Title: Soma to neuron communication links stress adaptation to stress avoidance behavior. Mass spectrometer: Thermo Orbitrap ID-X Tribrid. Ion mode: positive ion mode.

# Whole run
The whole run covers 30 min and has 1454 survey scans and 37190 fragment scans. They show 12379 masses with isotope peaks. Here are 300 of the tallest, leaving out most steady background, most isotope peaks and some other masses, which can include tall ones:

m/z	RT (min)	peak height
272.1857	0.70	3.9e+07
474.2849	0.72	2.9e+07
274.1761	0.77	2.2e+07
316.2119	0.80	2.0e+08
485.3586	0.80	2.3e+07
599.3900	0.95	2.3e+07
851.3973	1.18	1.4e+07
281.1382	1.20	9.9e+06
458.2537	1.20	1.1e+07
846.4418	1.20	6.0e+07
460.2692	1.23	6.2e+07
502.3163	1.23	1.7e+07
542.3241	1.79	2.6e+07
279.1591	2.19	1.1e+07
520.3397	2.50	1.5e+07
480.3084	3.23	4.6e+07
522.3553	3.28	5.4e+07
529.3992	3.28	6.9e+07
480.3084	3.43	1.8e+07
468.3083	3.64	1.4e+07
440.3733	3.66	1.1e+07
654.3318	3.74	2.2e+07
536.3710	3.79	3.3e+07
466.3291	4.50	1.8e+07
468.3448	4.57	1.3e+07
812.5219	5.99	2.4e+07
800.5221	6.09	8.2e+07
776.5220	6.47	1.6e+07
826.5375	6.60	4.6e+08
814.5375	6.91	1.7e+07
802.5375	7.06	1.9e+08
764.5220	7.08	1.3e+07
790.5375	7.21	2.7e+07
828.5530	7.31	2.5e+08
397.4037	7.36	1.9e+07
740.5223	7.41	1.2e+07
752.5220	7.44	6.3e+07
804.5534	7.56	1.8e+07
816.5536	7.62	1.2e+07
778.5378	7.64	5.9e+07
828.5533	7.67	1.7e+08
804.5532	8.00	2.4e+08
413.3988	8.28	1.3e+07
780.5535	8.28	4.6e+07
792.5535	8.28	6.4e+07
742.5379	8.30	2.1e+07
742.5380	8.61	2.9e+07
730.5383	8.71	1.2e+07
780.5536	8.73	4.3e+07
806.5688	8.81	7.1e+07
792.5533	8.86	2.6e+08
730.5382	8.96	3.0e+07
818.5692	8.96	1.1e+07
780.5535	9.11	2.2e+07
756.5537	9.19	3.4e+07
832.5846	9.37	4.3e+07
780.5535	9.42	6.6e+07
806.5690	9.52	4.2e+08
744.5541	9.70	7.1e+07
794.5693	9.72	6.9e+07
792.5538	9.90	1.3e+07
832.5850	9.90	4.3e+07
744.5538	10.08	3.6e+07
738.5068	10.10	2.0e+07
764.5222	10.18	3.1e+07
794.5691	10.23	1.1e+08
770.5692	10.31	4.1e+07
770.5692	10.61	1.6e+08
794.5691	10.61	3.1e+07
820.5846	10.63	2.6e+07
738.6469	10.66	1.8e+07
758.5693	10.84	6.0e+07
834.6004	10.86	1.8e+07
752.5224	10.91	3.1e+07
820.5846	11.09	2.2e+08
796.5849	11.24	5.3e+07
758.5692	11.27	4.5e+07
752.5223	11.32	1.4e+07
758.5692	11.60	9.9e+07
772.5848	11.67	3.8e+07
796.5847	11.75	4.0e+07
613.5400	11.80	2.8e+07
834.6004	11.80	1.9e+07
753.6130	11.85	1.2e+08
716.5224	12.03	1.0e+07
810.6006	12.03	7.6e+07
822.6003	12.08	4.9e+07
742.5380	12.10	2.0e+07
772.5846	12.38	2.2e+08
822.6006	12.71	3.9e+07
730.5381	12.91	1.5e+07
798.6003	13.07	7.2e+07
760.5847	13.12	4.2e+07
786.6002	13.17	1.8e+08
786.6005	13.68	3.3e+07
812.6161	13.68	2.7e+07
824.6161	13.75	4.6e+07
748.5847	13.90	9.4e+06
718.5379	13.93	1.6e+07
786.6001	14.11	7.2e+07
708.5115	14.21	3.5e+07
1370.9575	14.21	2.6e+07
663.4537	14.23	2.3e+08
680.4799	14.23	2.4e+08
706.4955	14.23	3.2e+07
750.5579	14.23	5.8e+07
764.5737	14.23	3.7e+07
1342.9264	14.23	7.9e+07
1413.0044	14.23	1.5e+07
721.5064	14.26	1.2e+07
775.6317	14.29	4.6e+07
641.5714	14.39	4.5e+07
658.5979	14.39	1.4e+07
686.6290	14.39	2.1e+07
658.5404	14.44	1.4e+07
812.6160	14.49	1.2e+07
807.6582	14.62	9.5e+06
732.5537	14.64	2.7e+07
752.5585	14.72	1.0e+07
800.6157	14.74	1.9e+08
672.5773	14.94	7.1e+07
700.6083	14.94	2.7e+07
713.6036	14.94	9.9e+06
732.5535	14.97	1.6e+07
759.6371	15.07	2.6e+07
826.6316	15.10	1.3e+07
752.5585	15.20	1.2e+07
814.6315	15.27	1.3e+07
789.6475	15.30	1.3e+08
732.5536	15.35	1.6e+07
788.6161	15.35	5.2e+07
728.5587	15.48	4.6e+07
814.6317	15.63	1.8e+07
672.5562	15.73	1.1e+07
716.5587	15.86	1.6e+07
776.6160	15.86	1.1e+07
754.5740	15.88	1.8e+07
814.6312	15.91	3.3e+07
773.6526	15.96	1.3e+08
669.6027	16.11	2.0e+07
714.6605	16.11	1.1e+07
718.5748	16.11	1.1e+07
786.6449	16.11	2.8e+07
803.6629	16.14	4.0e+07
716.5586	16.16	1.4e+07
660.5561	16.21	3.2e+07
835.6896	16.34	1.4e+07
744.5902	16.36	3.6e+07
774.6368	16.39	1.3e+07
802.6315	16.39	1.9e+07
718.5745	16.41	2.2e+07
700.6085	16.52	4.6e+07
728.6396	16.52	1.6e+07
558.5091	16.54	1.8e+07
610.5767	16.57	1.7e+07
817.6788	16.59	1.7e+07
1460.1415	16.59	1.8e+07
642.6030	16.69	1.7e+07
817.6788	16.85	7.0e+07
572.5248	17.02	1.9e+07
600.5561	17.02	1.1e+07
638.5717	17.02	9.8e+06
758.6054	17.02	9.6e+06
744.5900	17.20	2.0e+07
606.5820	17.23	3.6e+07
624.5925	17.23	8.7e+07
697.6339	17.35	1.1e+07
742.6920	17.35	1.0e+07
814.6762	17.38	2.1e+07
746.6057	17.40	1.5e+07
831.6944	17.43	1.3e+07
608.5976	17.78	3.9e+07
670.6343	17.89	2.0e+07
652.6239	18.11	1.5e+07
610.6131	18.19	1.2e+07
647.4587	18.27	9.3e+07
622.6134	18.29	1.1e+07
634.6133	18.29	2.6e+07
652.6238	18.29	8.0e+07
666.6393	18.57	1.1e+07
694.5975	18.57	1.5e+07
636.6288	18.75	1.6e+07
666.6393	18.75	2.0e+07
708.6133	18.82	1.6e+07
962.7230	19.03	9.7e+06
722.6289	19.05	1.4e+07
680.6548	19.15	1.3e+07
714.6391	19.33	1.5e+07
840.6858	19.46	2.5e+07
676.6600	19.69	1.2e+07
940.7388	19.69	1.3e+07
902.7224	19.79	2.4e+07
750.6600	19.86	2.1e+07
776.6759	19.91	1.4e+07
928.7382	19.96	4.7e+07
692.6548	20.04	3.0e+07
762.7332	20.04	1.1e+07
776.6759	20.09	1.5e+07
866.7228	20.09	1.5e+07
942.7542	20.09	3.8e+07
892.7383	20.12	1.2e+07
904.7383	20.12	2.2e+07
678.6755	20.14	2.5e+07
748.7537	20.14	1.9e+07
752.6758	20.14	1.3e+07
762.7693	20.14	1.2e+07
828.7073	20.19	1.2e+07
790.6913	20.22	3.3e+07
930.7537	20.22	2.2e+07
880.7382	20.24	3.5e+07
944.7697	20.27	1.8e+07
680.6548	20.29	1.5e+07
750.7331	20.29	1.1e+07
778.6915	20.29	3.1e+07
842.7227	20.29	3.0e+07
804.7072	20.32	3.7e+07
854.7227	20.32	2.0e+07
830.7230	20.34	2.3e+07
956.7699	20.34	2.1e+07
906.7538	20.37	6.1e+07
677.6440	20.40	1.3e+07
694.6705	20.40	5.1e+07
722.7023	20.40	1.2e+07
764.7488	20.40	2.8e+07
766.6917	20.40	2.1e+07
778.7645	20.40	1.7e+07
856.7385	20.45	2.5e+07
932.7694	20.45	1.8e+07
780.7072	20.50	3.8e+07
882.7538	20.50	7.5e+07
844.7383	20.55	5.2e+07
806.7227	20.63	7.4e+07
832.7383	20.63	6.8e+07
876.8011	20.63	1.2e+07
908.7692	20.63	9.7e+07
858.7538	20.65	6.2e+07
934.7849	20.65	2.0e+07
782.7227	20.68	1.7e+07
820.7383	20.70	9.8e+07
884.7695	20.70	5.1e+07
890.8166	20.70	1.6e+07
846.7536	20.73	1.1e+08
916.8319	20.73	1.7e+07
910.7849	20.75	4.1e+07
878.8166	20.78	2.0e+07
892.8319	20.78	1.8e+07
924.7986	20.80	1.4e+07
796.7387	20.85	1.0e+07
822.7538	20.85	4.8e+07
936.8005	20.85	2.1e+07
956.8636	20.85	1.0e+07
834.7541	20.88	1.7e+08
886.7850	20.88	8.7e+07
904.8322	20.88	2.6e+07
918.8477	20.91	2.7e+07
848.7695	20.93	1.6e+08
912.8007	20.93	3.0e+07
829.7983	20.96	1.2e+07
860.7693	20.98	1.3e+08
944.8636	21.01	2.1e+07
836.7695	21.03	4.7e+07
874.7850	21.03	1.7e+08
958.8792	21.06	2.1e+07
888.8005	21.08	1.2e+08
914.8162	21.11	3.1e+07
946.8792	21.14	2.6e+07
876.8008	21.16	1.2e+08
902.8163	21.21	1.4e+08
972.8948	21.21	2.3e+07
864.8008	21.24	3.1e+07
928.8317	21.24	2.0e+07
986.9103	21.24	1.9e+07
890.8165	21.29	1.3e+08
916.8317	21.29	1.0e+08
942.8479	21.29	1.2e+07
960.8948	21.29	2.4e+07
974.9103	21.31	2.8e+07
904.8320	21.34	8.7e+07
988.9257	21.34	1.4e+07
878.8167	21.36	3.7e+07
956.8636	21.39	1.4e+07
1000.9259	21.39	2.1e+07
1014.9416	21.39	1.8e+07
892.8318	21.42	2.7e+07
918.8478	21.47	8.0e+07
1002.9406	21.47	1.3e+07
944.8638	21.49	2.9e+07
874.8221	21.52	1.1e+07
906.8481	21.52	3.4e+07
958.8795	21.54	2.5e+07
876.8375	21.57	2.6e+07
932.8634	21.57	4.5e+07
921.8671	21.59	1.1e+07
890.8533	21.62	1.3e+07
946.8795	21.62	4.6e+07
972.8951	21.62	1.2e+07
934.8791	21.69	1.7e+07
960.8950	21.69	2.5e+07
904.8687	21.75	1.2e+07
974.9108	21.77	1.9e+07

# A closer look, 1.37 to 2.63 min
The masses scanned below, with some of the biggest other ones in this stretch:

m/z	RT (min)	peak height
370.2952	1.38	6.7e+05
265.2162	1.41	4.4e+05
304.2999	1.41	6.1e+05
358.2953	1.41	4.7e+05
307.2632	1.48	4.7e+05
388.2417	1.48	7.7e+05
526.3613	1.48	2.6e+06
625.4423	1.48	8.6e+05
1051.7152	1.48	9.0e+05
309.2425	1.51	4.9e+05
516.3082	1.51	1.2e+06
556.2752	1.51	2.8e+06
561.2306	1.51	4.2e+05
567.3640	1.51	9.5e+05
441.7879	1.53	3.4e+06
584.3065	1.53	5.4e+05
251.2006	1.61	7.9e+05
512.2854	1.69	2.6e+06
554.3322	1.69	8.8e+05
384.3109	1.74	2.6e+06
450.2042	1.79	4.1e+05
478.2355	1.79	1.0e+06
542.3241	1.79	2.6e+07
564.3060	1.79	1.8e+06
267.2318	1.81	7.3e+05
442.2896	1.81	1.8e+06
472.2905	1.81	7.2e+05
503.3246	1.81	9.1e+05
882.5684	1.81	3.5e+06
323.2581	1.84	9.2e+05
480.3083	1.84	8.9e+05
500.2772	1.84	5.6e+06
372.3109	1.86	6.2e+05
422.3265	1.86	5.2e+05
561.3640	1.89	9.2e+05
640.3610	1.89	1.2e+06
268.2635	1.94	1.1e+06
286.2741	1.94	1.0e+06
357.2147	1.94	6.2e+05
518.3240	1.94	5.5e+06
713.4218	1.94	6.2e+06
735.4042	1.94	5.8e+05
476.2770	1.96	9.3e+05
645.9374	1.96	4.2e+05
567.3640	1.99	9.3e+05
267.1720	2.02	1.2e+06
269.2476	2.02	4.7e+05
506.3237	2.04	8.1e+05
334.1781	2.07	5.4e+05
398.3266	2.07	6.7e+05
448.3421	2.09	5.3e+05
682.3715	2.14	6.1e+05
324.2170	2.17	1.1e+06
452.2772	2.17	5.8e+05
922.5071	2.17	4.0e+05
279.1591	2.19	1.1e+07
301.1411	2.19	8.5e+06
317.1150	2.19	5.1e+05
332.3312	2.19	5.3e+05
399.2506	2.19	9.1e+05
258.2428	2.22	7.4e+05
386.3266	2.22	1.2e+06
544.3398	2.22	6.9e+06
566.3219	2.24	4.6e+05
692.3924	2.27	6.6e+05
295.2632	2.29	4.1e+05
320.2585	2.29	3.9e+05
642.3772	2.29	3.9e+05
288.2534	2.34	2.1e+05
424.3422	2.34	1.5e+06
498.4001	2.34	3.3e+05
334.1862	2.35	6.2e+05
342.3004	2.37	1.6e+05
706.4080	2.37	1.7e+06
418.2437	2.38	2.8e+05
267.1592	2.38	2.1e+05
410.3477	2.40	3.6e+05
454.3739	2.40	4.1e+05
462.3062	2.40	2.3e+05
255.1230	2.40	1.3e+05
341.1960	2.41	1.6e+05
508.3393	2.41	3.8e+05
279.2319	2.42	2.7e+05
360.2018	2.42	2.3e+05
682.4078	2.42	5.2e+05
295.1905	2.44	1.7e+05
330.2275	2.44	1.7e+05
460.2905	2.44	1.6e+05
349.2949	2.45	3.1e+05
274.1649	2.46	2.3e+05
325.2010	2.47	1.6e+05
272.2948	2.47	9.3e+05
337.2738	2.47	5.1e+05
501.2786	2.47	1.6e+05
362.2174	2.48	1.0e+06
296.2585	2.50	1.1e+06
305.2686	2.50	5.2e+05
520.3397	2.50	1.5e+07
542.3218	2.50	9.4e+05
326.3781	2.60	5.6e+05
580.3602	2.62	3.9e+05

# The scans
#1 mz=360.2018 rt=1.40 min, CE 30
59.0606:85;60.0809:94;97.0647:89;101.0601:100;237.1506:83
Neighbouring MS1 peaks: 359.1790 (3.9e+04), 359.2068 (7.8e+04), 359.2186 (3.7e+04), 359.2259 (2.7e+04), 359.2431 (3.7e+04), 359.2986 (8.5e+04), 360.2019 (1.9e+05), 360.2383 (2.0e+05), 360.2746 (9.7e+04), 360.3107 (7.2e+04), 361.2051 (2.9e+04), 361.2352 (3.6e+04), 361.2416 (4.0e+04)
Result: Best ion formula, uncertain: C17H30NO7+. Another ion of the same compound would help confirm this. (p = 0.73) The spectrum may be mixed.
Peak formulas, by exact mass:
- 60.0809 C3H10N+
- 97.0647 C6H9O+
- 101.0601 C5H9O2+

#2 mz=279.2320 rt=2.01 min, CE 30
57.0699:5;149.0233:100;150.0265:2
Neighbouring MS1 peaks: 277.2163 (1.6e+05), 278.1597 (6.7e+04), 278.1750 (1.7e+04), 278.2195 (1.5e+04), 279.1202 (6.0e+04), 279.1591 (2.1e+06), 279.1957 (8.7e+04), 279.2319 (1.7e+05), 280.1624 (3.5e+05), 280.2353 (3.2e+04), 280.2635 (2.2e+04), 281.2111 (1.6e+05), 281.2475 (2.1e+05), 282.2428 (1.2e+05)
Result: Best ion formula, uncertain: C18H31O2+. Another ion of the same compound would help confirm this. Some main peaks are unassigned, so the spectrum may be mixed. The spectrum may be mixed.

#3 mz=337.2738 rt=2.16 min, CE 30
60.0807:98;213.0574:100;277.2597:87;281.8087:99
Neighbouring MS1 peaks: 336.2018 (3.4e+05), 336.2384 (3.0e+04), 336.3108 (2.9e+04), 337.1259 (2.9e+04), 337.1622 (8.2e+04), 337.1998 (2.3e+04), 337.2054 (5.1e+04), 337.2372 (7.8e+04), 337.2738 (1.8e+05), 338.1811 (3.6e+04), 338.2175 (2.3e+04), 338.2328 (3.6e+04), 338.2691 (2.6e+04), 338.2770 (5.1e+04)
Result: Best ion formula, uncertain: C21H37O3+. This scan alone may not settle the call. Some main peaks are unassigned, so the spectrum may be mixed. The spectrum may be mixed.

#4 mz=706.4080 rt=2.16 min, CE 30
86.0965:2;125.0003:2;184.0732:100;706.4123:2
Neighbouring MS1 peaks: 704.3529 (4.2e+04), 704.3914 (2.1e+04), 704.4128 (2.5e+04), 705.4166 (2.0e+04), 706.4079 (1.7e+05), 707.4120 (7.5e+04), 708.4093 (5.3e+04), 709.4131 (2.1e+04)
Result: Ranked ion formulas (unconfirmed): C39H61ClNO8+ 0.15. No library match.

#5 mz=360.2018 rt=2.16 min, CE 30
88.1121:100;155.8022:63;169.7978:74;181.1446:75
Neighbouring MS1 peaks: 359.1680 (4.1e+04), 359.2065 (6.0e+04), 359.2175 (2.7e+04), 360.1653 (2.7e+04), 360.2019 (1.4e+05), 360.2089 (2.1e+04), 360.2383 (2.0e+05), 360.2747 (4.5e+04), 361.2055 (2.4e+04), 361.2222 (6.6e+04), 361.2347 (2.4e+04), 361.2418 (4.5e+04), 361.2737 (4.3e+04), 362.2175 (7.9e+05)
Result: Best ion formula, uncertain: C17H30NO7+. This scan alone may not settle the call. The spectrum may be mixed.

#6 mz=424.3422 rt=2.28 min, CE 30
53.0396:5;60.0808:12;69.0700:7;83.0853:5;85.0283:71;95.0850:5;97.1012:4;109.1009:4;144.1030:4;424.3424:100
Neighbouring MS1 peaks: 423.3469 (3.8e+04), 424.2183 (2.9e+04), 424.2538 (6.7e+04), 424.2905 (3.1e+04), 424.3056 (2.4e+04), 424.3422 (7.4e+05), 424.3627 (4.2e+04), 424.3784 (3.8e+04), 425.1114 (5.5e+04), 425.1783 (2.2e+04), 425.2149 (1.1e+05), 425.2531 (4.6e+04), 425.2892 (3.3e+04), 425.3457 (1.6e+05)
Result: Ion formula C25H46NO4+; adduct and structure open. (p = 1.00).
Peak formulas, by exact mass:
- 60.0808 C3H10N+
- 69.0700 C5H9+
- 83.0853 C6H11+
- 85.0283 C4H5O2+
- 95.0850 C7H11+
- 97.1012 C7H13+
- 109.1009 C8H13+
- 424.3424 C25H46NO4+ precursor

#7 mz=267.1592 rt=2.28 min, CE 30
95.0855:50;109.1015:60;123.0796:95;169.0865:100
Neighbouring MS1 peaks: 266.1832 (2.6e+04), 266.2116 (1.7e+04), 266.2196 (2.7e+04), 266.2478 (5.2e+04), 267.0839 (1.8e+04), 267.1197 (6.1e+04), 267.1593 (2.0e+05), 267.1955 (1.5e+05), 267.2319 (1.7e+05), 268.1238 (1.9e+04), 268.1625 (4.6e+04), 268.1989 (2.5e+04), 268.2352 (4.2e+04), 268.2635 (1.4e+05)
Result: Ion formula C15H23O4+; adduct and structure open. (p = 0.91).
Peak formulas, by exact mass:
- 95.0855 C7H11+
- 109.1015 C8H13+
- 123.0796 C8H11O+
- 169.0865 C9H13O3+ (C6H10O lost)
Ranked candidates for C15H22O4 [M+H]+:
- 0.26 CCC(C)(C)C(=O)OC1C2CC3C1OC(=O)C3(C)C2
- 0.04 COC(=O)C1CC=CC1C1COC2(CCCCC2)O1
- 0.70 something else

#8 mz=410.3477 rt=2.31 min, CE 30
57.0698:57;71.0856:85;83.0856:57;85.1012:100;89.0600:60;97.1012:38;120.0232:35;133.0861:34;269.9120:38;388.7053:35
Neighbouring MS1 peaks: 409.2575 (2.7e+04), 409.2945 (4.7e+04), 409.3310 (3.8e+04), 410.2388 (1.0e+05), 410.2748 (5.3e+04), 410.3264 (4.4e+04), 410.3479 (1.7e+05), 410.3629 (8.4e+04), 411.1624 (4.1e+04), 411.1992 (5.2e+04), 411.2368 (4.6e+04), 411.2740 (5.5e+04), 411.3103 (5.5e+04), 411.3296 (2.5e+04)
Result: C21H48NO6+; most likely C21H44O6 as [M+NH4]+. No structure assigned. (p = 0.94).
Peak formulas, by exact mass:
- 57.0698 C4H9+
- 71.0856 C5H11+
- 83.0856 C6H11+
- 85.1012 C6H13+
- 97.1012 C7H13+
Ranked candidates for C21H44O6 [M+NH4]+:
- 0.09 CCCCCCCCCCOCC(C)OCCOCCOCCOCCO (in silico)
- 0.05 CCCCCCCCCCOCCCOCCOCCOCCOCCO (in silico)
- 0.86 something else

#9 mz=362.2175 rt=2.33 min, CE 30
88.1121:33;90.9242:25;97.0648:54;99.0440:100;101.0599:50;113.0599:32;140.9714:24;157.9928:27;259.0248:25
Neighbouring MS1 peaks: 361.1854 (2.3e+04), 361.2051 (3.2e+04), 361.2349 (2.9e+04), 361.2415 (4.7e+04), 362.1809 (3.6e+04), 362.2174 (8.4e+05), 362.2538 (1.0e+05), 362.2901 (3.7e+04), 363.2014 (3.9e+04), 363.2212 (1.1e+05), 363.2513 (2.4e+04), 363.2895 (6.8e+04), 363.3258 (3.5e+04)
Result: Ion formula C17H32NO7+; adduct and structure open. (p = 0.97).
Peak formulas, by exact mass:
- 97.0648 C6H9O+
- 99.0440 C5H7O2+
- 101.0599 C5H9O2+
- 113.0599 C6H9O2+

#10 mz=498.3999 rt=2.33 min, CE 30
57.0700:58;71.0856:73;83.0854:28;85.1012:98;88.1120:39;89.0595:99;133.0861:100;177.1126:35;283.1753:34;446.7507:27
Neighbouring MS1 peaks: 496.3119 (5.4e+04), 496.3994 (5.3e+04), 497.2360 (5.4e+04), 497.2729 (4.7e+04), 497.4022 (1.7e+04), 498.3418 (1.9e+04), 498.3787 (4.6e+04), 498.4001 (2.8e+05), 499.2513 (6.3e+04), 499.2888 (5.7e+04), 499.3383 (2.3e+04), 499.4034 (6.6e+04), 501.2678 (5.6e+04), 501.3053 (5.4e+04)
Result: Ion formula C25H56NO8+; adduct and structure open. (p = 1.00). Likely class: Organooxygen compounds.
Peak formulas, by exact mass:
- 57.0700 C4H9+
- 71.0856 C5H11+
- 83.0854 C6H11+
- 85.1012 C6H13+
- 89.0595 C4H9O2+
- 133.0861 C6H13O3+
- 177.1126 C8H17O4+
- 283.1753 C12H27O7+

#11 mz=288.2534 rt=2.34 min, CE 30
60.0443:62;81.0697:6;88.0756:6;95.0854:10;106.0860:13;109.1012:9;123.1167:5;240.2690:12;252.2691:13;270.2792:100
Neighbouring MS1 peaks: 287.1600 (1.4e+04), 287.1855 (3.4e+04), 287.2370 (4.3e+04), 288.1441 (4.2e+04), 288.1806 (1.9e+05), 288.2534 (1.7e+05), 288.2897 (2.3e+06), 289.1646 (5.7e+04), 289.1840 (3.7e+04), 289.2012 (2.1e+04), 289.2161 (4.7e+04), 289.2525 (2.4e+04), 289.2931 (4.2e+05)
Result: Ion formula C16H34NO3+; adduct and structure open. The spectrum may be mixed.

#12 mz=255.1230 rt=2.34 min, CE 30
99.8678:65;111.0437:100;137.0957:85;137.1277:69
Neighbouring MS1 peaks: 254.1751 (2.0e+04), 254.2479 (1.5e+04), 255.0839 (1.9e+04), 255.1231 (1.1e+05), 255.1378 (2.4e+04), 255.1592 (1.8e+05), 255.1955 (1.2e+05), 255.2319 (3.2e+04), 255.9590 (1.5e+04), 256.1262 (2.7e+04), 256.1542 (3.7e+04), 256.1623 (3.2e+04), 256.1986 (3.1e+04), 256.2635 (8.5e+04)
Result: Best ion formula, uncertain: C13H19O5+. This scan alone may not settle the call. (p = 0.80) The spectrum may be mixed.
Peak formulas, by exact mass:
- 111.0437 C6H7O2+
- 137.0957 C9H13O+

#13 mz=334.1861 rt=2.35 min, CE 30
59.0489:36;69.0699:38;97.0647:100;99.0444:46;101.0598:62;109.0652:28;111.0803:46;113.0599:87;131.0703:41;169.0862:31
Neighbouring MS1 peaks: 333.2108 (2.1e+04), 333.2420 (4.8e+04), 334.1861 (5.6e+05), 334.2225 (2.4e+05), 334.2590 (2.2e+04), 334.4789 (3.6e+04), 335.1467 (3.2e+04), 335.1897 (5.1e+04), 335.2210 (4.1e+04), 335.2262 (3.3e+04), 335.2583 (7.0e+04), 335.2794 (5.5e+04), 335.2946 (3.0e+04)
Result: C15H28NO7+; most likely C15H24O7 as [M+NH4]+. No structure assigned. (p = 0.78).
Peak formulas, by exact mass:
- 59.0489 C3H7O+
- 69.0699 C5H9+
- 97.0647 C6H9O+
- 99.0444 C5H7O2+
- 101.0598 C5H9O2+
- 109.0652 C7H9O+
- 111.0803 C7H11O+
- 113.0599 C6H9O2+
- 131.0703 C6H11O3+
- 169.0862 C9H13O3+

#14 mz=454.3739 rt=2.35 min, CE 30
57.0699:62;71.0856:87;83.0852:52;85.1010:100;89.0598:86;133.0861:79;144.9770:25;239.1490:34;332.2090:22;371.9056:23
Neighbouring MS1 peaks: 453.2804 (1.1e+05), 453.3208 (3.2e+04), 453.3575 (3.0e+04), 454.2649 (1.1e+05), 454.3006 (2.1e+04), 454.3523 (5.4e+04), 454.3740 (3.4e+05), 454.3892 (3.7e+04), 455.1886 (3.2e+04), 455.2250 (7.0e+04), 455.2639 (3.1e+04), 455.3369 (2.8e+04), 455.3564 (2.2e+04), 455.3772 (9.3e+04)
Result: C23H52NO7+; most likely C23H48O7 as [M+NH4]+. No structure assigned. (p = 0.96). Likely class: Organooxygen compounds.
Peak formulas, by exact mass:
- 57.0699 C4H9+
- 71.0856 C5H11+
- 83.0852 C6H11+
- 85.1010 C6H13+
- 89.0598 C4H9O2+
- 133.0861 C6H13O3+
- 239.1490 C10H23O6+
Ranked candidates for C23H48O7 [M+NH4]+:
- 0.17 CCCCCCCCCCOCC(C)OCCOCCOCCOCCOCCO (in silico)
- 0.83 something else

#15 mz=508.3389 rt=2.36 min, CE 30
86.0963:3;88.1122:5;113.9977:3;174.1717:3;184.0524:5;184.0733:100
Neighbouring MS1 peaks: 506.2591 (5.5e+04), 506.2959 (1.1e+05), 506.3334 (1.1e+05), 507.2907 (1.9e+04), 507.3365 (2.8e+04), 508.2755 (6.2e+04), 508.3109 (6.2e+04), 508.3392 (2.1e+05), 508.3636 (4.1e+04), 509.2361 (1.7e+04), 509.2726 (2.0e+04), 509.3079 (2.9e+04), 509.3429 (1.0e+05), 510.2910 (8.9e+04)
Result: Tentatively the lipid LPC 17:1 (C25H50NO7P, [M+H]+). (p = 0.69).
Peak formulas, by exact mass:
- 88.1122 C5H14N+
- 184.0733 C5H15NO4P+

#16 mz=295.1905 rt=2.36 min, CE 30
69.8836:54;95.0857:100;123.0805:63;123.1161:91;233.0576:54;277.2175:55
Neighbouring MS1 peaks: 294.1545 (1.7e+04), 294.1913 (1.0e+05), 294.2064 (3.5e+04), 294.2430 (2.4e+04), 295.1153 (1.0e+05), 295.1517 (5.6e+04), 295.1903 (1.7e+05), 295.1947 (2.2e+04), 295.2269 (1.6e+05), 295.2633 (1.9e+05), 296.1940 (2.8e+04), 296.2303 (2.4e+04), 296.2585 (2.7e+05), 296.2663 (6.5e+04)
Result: Best ion formula, uncertain: C17H27O4+. (p = 0.65) The spectrum may be mixed.
Peak formulas, by exact mass:
- 95.0857 C7H11+
- 123.0805 C8H11O+
- 123.1161 C9H15+
Ranked candidates for C17H26O4 [M+H]+:
- 0.11 CC1=CCCC(C)C(C)OC(=O)CCC(C)(O)C=CC1=O
- 0.03 CC1(C)CCCC2(C1)CC2(C)C(=O)OCC(=O)OC1CC1
- 0.86 something else

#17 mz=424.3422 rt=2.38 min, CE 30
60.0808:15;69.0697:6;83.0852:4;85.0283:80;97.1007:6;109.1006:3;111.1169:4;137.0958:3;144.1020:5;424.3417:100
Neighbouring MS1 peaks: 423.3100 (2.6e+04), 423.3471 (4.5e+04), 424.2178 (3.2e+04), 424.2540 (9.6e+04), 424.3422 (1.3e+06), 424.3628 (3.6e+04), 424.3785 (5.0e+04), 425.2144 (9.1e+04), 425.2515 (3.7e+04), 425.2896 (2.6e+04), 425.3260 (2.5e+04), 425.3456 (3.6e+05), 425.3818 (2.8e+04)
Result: Ion formula C25H46NO4+; adduct and structure open. (p = 1.00).
Peak formulas, by exact mass:
- 60.0808 C3H10N+
- 69.0697 C5H9+
- 83.0852 C6H11+
- 85.0283 C4H5O2+
- 97.1007 C7H13+
- 109.1006 C8H13+
- 111.1169 C8H15+
- 144.1020 C7H14NO2+
- 424.3417 C25H46NO4+ precursor

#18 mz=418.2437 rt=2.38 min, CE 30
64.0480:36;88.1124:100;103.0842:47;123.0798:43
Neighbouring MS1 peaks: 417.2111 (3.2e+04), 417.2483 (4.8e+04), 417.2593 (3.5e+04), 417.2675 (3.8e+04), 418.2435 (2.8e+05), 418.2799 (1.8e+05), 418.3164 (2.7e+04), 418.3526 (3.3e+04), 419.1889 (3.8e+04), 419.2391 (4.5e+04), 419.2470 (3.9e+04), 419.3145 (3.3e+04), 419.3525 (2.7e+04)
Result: Best ion formula, uncertain: C20H36NO8+. This scan alone may not settle the call. (p = 0.89) The spectrum may be mixed.
Peak formulas, by exact mass:
- 88.1124 C5H14N+
- 123.0798 C8H11O+

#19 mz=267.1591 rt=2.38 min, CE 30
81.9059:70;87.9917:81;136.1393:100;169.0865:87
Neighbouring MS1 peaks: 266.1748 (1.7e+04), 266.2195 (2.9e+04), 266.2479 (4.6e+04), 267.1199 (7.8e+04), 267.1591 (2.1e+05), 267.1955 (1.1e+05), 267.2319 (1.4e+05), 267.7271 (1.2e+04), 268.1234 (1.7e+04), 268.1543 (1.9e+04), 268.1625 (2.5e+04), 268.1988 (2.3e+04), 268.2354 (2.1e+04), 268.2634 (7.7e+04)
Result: Ion formula C15H23O4+; adduct and structure open. This scan alone may not settle the call. Some main peaks are unassigned, so the spectrum may be mixed. The spectrum may be mixed.

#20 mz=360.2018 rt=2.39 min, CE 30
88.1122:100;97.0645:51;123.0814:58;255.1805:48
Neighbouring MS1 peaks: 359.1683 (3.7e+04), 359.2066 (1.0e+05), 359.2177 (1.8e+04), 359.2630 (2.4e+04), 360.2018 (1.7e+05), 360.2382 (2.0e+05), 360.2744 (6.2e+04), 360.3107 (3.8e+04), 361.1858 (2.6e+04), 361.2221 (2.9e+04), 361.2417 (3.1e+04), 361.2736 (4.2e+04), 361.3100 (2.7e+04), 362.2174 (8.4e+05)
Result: Best ion formula, uncertain: C17H30NO7+. This scan alone may not settle the call. (p = 0.81) The spectrum may be mixed.
Peak formulas, by exact mass:
- 88.1122 C5H14N+
- 97.0645 C6H9O+

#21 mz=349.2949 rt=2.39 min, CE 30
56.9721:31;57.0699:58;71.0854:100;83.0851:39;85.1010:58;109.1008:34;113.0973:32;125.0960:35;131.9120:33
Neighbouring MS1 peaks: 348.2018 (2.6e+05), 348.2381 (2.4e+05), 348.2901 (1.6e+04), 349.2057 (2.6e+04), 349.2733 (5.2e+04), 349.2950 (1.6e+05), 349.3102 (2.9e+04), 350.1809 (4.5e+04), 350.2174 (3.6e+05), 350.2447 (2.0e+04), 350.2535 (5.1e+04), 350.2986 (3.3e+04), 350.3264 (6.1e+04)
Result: C19H41O5+; most likely C19H40O5 as [M+H]+. No structure assigned. (p = 0.90).
Peak formulas, by exact mass:
- 57.0699 C4H9+
- 71.0854 C5H11+
- 83.0851 C6H11+
- 85.1010 C6H13+
- 109.1008 C8H13+
- 125.0960 C8H13O+

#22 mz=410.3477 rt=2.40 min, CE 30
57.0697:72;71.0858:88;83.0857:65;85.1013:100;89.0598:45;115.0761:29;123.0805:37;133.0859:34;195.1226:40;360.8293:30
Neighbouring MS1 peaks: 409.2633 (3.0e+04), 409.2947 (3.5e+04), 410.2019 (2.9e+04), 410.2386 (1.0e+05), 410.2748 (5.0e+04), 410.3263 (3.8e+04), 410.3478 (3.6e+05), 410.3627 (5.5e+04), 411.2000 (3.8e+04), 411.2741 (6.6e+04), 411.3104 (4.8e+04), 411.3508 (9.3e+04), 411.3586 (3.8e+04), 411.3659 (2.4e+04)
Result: C21H48NO6+; most likely C21H44O6 as [M+NH4]+. No structure assigned. (p = 0.94).
Peak formulas, by exact mass:
- 57.0697 C4H9+
- 71.0858 C5H11+
- 83.0857 C6H11+
- 85.1013 C6H13+
- 115.0761 C6H11O2+
- 123.0805 C8H11O+
- 195.1226 C8H19O5+
Ranked candidates for C21H44O6 [M+NH4]+:
- 0.09 CCCCCCCCCCOCC(C)OCCOCCOCCOCCO (in silico)
- 0.05 CCCCCCCCCCOCCCOCCOCCOCCOCCO (in silico)
- 0.86 something else

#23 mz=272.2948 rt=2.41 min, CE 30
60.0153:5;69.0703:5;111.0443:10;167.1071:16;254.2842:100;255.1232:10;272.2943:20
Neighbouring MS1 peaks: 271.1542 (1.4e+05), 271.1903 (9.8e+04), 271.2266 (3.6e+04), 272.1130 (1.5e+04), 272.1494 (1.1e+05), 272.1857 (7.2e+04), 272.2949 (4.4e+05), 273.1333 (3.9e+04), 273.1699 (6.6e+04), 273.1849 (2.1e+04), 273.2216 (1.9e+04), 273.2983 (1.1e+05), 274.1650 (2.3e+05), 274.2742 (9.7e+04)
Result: C17H38NO+; most likely C17H37NO as [M+H]+. No structure assigned. (p = 0.97).
Peak formulas, by exact mass:
- 69.0703 C5H9+
- 254.2842 C17H36N+ (H2O lost)
- 272.2943 C17H38NO+ precursor

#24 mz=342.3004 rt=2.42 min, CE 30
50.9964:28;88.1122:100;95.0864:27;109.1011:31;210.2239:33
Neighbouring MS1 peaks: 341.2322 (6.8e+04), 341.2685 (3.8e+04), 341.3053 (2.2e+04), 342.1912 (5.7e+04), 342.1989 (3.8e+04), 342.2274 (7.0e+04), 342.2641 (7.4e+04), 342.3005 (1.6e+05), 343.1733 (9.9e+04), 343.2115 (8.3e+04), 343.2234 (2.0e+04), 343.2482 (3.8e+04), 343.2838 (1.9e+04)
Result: Ion formula C20H40NO3+; adduct and structure open. (p = 1.00).
Peak formulas, by exact mass:
- 88.1122 C5H14N+
- 109.1011 C8H13+

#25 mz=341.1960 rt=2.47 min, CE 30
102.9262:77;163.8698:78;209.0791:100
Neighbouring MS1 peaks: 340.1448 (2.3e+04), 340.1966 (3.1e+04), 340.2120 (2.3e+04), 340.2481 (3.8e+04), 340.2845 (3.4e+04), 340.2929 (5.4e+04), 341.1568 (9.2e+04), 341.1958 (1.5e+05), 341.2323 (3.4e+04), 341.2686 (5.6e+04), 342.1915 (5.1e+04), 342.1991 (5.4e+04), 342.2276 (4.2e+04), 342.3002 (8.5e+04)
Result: Best ion formula, uncertain: C18H29O6+. This scan alone may not settle the call. The spectrum may be mixed.

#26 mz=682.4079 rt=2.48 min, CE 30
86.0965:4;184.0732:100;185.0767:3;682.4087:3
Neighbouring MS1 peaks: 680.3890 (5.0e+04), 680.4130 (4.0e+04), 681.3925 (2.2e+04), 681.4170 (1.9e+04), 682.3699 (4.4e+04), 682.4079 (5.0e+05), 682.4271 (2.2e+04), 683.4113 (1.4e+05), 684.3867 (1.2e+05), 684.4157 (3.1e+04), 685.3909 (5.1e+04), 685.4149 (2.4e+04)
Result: Tentatively the lipid PS 30:4 (C36H62NO10P, [M+H-H2O]+). This scan alone may not settle the call. (p = 0.67).
Peak formulas, by exact mass:
- 184.0732 C5H15NO4P+
- 682.4087 C36H61NO9P+ precursor

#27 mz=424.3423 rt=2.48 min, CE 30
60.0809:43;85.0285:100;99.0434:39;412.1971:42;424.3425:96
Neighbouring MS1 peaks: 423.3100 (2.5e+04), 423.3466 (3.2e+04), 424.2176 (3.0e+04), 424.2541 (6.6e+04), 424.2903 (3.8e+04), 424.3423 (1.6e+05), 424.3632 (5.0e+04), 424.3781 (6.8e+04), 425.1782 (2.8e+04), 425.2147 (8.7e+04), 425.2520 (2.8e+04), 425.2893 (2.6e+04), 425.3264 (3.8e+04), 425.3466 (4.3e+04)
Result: Best ion formula, uncertain: C25H46NO4+. (p = 0.81) The spectrum may be mixed.
Peak formulas, by exact mass:
- 60.0809 C3H10N+
- 85.0285 C4H5O2+
- 99.0434 C5H7O2+
- 424.3425 C25H46NO4+ precursor

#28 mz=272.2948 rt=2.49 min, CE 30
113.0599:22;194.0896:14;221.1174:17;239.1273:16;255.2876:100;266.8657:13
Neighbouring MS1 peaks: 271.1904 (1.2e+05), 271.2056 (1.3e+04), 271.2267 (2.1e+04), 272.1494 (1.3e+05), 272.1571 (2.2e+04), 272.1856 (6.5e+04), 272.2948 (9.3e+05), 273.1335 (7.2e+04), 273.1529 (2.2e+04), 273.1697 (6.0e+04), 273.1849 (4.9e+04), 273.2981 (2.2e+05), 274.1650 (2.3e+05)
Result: Ion formula C17H38NO+; adduct and structure open. This scan alone may not settle the call. Some main peaks are unassigned, so the spectrum may be mixed.

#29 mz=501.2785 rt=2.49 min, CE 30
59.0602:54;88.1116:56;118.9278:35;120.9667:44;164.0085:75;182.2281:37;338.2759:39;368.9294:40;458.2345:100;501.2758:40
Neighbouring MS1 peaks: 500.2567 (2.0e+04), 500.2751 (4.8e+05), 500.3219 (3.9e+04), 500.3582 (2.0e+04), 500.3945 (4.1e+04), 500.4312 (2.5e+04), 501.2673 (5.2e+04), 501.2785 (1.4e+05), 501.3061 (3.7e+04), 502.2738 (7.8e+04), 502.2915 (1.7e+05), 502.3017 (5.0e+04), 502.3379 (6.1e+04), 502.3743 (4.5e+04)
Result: Ion formula C23H44NNaO7P+; adduct and structure open. What was isolated is the M+1 isotope of that ion.

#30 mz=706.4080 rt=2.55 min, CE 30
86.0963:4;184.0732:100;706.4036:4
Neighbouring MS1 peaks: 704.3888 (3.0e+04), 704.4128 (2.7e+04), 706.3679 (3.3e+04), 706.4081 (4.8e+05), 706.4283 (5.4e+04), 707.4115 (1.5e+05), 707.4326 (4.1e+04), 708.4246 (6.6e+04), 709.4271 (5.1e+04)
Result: Best ion formula, uncertain: C38H61NO9P+. Another ion of the same compound would help confirm this. (p = 0.70).
Peak formulas, by exact mass:
- 86.0963 C5H12N+
- 184.0732 C5H15NO4P+
- 706.4036 C38H61NO9P+ precursor

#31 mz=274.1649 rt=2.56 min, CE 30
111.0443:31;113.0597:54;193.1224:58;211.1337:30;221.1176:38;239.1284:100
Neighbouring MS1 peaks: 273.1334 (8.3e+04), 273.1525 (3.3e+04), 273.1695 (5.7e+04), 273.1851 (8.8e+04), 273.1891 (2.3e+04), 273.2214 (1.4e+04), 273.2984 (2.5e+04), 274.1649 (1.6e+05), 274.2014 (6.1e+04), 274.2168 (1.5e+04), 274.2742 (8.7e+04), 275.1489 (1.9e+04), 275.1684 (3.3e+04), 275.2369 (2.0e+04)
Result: C13H24NO5+; most likely C13H20O5 as [M+NH4]+. No structure assigned. (p = 0.99) The spectrum may be mixed.
Peak formulas, by exact mass:
- 111.0443 C6H7O2+
- 113.0597 C6H9O2+
- 193.1224 C12H17O2+
- 221.1176 C13H17O3+ (2 H2O + NH3 lost)

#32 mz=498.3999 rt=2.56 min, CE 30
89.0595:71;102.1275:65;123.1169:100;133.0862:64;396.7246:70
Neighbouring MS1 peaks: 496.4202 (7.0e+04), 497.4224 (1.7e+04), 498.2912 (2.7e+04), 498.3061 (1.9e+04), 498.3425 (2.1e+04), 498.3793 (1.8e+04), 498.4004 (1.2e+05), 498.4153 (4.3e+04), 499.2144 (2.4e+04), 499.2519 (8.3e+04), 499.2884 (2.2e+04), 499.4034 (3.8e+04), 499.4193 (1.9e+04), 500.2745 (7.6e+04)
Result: Best ion formula, uncertain: C25H56NO8+. This scan alone may not settle the call. (p = 0.74) The spectrum may be mixed.
Peak formulas, by exact mass:
- 89.0595 C4H9O2+
- 123.1169 C9H15+
- 133.0862 C6H13O3+

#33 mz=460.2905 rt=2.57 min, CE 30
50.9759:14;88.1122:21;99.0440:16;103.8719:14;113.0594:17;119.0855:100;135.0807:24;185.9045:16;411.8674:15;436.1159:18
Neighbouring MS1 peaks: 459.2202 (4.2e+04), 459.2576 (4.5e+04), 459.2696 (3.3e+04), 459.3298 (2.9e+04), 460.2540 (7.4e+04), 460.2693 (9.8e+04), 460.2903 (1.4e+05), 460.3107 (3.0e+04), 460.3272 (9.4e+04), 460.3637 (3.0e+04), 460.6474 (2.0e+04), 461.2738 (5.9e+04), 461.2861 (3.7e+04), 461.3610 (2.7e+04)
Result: Low-mass fragments fit 119.0855 C9H11+, 113.0594 C6H9O2+, 99.0440 C5H7O2+, 88.1122 C5H14N+. Ranked ion formulas (unconfirmed): C23H42NO8+ 0.49. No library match. The spectrum may be mixed.

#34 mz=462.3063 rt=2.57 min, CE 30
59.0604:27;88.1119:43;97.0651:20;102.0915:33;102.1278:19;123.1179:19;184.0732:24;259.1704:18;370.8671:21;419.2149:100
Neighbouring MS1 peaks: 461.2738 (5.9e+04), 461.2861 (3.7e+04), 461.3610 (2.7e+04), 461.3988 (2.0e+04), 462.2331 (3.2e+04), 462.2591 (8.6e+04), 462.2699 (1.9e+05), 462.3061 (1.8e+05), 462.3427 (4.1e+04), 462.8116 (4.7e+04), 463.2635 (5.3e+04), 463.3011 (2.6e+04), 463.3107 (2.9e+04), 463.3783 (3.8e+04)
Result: Low-mass fragments fit 102.1278 C6H16N+, 102.0915 C5H12NO+, 97.0651 C6H9O+, 88.1119 C5H14N+, 59.0604 C2H7N2+. Formula: undetermined. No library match. The spectrum may be mixed.

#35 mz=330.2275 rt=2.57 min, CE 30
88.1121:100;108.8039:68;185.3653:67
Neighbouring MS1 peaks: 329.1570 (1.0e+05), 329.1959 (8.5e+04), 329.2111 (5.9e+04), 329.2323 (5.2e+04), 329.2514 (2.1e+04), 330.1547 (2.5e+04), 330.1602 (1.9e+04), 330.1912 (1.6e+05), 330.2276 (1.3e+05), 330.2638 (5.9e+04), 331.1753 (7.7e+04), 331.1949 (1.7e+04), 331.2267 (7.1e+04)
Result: Ion formula C17H32NO5+; adduct and structure open. This scan alone may not settle the call. Some main peaks are unassigned, so the spectrum may be mixed. The spectrum may be mixed.

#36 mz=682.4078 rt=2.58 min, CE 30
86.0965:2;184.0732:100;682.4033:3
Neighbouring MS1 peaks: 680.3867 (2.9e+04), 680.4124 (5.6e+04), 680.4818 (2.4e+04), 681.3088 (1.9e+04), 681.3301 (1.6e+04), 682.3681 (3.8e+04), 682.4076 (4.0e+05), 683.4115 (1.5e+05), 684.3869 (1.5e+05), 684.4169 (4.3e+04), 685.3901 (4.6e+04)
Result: Tentatively the lipid PS 30:4 (C36H62NO10P, [M+H-H2O]+). This scan alone may not settle the call. (p = 0.67).
Peak formulas, by exact mass:
- 184.0732 C5H15NO4P+
- 682.4033 C36H61NO9P+ precursor

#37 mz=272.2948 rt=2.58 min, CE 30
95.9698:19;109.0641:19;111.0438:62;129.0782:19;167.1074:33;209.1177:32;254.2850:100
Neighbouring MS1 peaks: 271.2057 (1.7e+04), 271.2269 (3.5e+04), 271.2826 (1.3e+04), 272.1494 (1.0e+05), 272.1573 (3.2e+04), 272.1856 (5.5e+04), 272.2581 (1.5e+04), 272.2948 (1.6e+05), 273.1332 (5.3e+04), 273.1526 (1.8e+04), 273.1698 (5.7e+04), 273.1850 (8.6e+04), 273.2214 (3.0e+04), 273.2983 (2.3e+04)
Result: Ion formula C17H38NO+; adduct and structure open. Some main peaks are unassigned, so the spectrum may be mixed. The spectrum may be mixed.

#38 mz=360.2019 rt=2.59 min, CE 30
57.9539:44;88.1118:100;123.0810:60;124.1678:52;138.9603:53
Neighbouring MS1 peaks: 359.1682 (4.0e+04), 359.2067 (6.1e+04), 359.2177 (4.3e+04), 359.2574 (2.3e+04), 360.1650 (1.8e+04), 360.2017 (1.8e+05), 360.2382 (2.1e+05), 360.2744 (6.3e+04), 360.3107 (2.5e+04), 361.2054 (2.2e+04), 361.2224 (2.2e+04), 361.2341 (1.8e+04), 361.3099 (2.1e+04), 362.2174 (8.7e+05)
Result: Best ion formula, uncertain: C17H30NO7+. Another ion of the same compound would help confirm this. (p = 0.72) The spectrum may be mixed.
Peak formulas, by exact mass:
- 88.1118 C5H14N+
- 123.0810 C8H11O+

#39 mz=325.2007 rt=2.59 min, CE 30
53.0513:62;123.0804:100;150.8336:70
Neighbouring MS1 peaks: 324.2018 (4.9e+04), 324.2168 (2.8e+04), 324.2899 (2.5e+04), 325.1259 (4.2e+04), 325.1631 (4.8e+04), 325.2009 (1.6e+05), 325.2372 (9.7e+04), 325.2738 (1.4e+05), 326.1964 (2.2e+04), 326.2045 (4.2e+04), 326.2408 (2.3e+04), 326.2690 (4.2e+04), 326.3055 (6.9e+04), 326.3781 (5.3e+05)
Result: Ion formula C18H29O5+; adduct and structure open. This scan alone may not settle the call. The spectrum may be mixed.

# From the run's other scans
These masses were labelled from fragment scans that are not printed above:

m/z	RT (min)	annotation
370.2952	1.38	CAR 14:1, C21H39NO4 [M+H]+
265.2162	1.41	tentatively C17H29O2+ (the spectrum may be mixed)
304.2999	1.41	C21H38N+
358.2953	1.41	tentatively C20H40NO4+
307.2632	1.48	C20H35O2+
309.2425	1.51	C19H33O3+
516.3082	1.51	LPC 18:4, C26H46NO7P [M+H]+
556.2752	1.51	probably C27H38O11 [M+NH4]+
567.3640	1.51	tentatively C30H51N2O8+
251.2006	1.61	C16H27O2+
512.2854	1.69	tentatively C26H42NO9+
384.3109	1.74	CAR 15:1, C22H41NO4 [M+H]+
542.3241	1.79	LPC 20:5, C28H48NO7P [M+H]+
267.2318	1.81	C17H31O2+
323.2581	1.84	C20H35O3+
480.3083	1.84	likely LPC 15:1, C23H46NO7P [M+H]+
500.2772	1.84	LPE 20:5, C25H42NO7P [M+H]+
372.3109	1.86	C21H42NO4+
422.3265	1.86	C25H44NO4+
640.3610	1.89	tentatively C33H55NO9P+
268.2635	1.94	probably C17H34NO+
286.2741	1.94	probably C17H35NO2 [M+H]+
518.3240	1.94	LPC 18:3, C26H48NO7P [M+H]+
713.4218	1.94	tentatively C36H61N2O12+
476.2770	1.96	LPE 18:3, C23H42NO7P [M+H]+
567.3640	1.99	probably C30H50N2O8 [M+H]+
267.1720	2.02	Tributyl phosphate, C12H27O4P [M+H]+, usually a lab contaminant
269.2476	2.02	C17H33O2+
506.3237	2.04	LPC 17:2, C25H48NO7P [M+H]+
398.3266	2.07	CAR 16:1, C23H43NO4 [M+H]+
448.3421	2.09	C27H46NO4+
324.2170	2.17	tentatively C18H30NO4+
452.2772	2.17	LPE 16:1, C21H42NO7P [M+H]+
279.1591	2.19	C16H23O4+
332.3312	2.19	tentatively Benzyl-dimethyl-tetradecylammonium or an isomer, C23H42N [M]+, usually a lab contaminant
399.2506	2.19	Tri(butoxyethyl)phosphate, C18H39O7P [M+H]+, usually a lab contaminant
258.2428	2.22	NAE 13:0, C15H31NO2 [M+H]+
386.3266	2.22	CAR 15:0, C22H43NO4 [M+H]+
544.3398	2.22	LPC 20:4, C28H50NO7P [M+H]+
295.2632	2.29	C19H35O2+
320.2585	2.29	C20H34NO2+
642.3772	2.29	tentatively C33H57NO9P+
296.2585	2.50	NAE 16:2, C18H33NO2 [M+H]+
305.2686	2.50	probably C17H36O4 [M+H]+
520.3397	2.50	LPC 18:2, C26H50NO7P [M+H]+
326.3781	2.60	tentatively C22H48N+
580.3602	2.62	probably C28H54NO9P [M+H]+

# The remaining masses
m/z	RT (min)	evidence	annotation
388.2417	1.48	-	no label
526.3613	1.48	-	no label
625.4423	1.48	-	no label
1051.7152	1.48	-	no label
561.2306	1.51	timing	probably [M+Na]+ of the molecule that gives 556.2752 (C27H38O11)
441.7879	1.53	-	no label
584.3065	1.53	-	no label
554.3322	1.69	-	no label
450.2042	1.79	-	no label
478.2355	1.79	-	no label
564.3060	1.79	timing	probably [M+Na]+ of the molecule that gives 542.3241 (LPC 20:5)
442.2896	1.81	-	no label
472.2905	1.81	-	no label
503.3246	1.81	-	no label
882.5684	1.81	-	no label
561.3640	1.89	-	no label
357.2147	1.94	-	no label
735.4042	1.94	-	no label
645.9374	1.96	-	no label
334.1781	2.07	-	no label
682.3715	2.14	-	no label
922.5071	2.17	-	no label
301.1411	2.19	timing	probably [M+Na]+ of the molecule that gives 279.1591 (C16H22O4)
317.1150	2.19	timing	probably [M+K]+ of the molecule that gives 279.1591 (C16H22O4)
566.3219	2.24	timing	probably [M+Na]+ of the molecule that gives 544.3398 (LPC 20:4)
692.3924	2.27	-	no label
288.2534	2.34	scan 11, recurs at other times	probably C16H34NO3+ (the spectrum may be mixed) (perhaps background, or a peak's tail)
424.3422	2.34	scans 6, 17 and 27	C25H46NO4+
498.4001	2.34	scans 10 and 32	C25H56NO8+
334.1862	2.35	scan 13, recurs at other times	probably C15H24O7 [M+NH4]+ (perhaps background, or a peak's tail)
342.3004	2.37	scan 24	C20H40NO3+
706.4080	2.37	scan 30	tentatively C38H61NO9P+
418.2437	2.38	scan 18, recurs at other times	tentatively C20H36NO8+ (the spectrum may be mixed) (perhaps background, or a peak's tail)
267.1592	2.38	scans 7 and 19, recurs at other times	C15H23O4+ (perhaps background, or a peak's tail)
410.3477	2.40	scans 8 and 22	probably C21H44O6 [M+NH4]+
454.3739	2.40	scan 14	probably C23H48O7 [M+NH4]+
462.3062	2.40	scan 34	no label
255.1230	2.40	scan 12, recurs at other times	tentatively C13H19O5+ (the spectrum may be mixed) (perhaps background, or a peak's tail)
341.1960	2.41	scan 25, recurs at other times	tentatively C18H29O6+ (the spectrum may be mixed) (perhaps background, or a peak's tail)
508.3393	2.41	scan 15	tentatively LPC 17:1, C25H50NO7P [M+H]+
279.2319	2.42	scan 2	tentatively C18H31O2+ (the spectrum may be mixed)
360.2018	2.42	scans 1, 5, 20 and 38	tentatively C17H30NO7+ (the spectrum may be mixed)
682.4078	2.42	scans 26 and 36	tentatively PS 30:4, C36H62NO10P [M+H-H2O]+
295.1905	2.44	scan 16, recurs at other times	tentatively C17H27O4+ (the spectrum may be mixed) (perhaps background, or a peak's tail)
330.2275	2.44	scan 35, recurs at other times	probably C17H32NO5+ (the spectrum may be mixed) (perhaps background, or a peak's tail)
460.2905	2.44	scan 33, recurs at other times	no label (perhaps background, or a peak's tail)
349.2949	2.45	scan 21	probably C19H40O5 [M+H]+
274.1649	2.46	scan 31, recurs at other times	probably C13H20O5 [M+NH4]+ (the spectrum may be mixed) (perhaps background, or a peak's tail)
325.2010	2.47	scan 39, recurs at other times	probably C18H29O5+ (the spectrum may be mixed) (perhaps background, or a peak's tail)
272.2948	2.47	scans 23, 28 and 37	probably C17H37NO [M+H]+
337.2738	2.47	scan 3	tentatively C21H37O3+ (the spectrum may be mixed)
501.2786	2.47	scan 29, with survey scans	probably an isotope peak of 500.2751
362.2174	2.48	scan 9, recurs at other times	C17H32NO7+ (perhaps background, or a peak's tail)
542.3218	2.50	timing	probably [M+Na]+ of the molecule that gives 520.3397 (LPC 18:2)

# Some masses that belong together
- At 1.51 min, 2 masses probably come from one molecule, C27H38O11: 556.2752 [M+NH4]+ and 561.2306 [M+Na]+.
- At 1.79 min, 2 masses probably come from one molecule, LPC 20:5 (C28H48NO7P): 542.3241 [M+H]+ and 564.3060 [M+Na]+.
- At 2.19 min, 3 masses probably come from one molecule, C16H22O4: 279.1591 [M+H]+, 301.1411 [M+Na]+ and 317.1150 [M+K]+.
- At 2.22 min, 2 masses probably come from one molecule, LPC 20:4 (C28H50NO7P): 544.3398 [M+H]+ and 566.3219 [M+Na]+.
- At 2.50 min, 2 masses probably come from one molecule, LPC 18:2 (C26H50NO7P): 520.3397 [M+H]+ and 542.3218 [M+Na]+.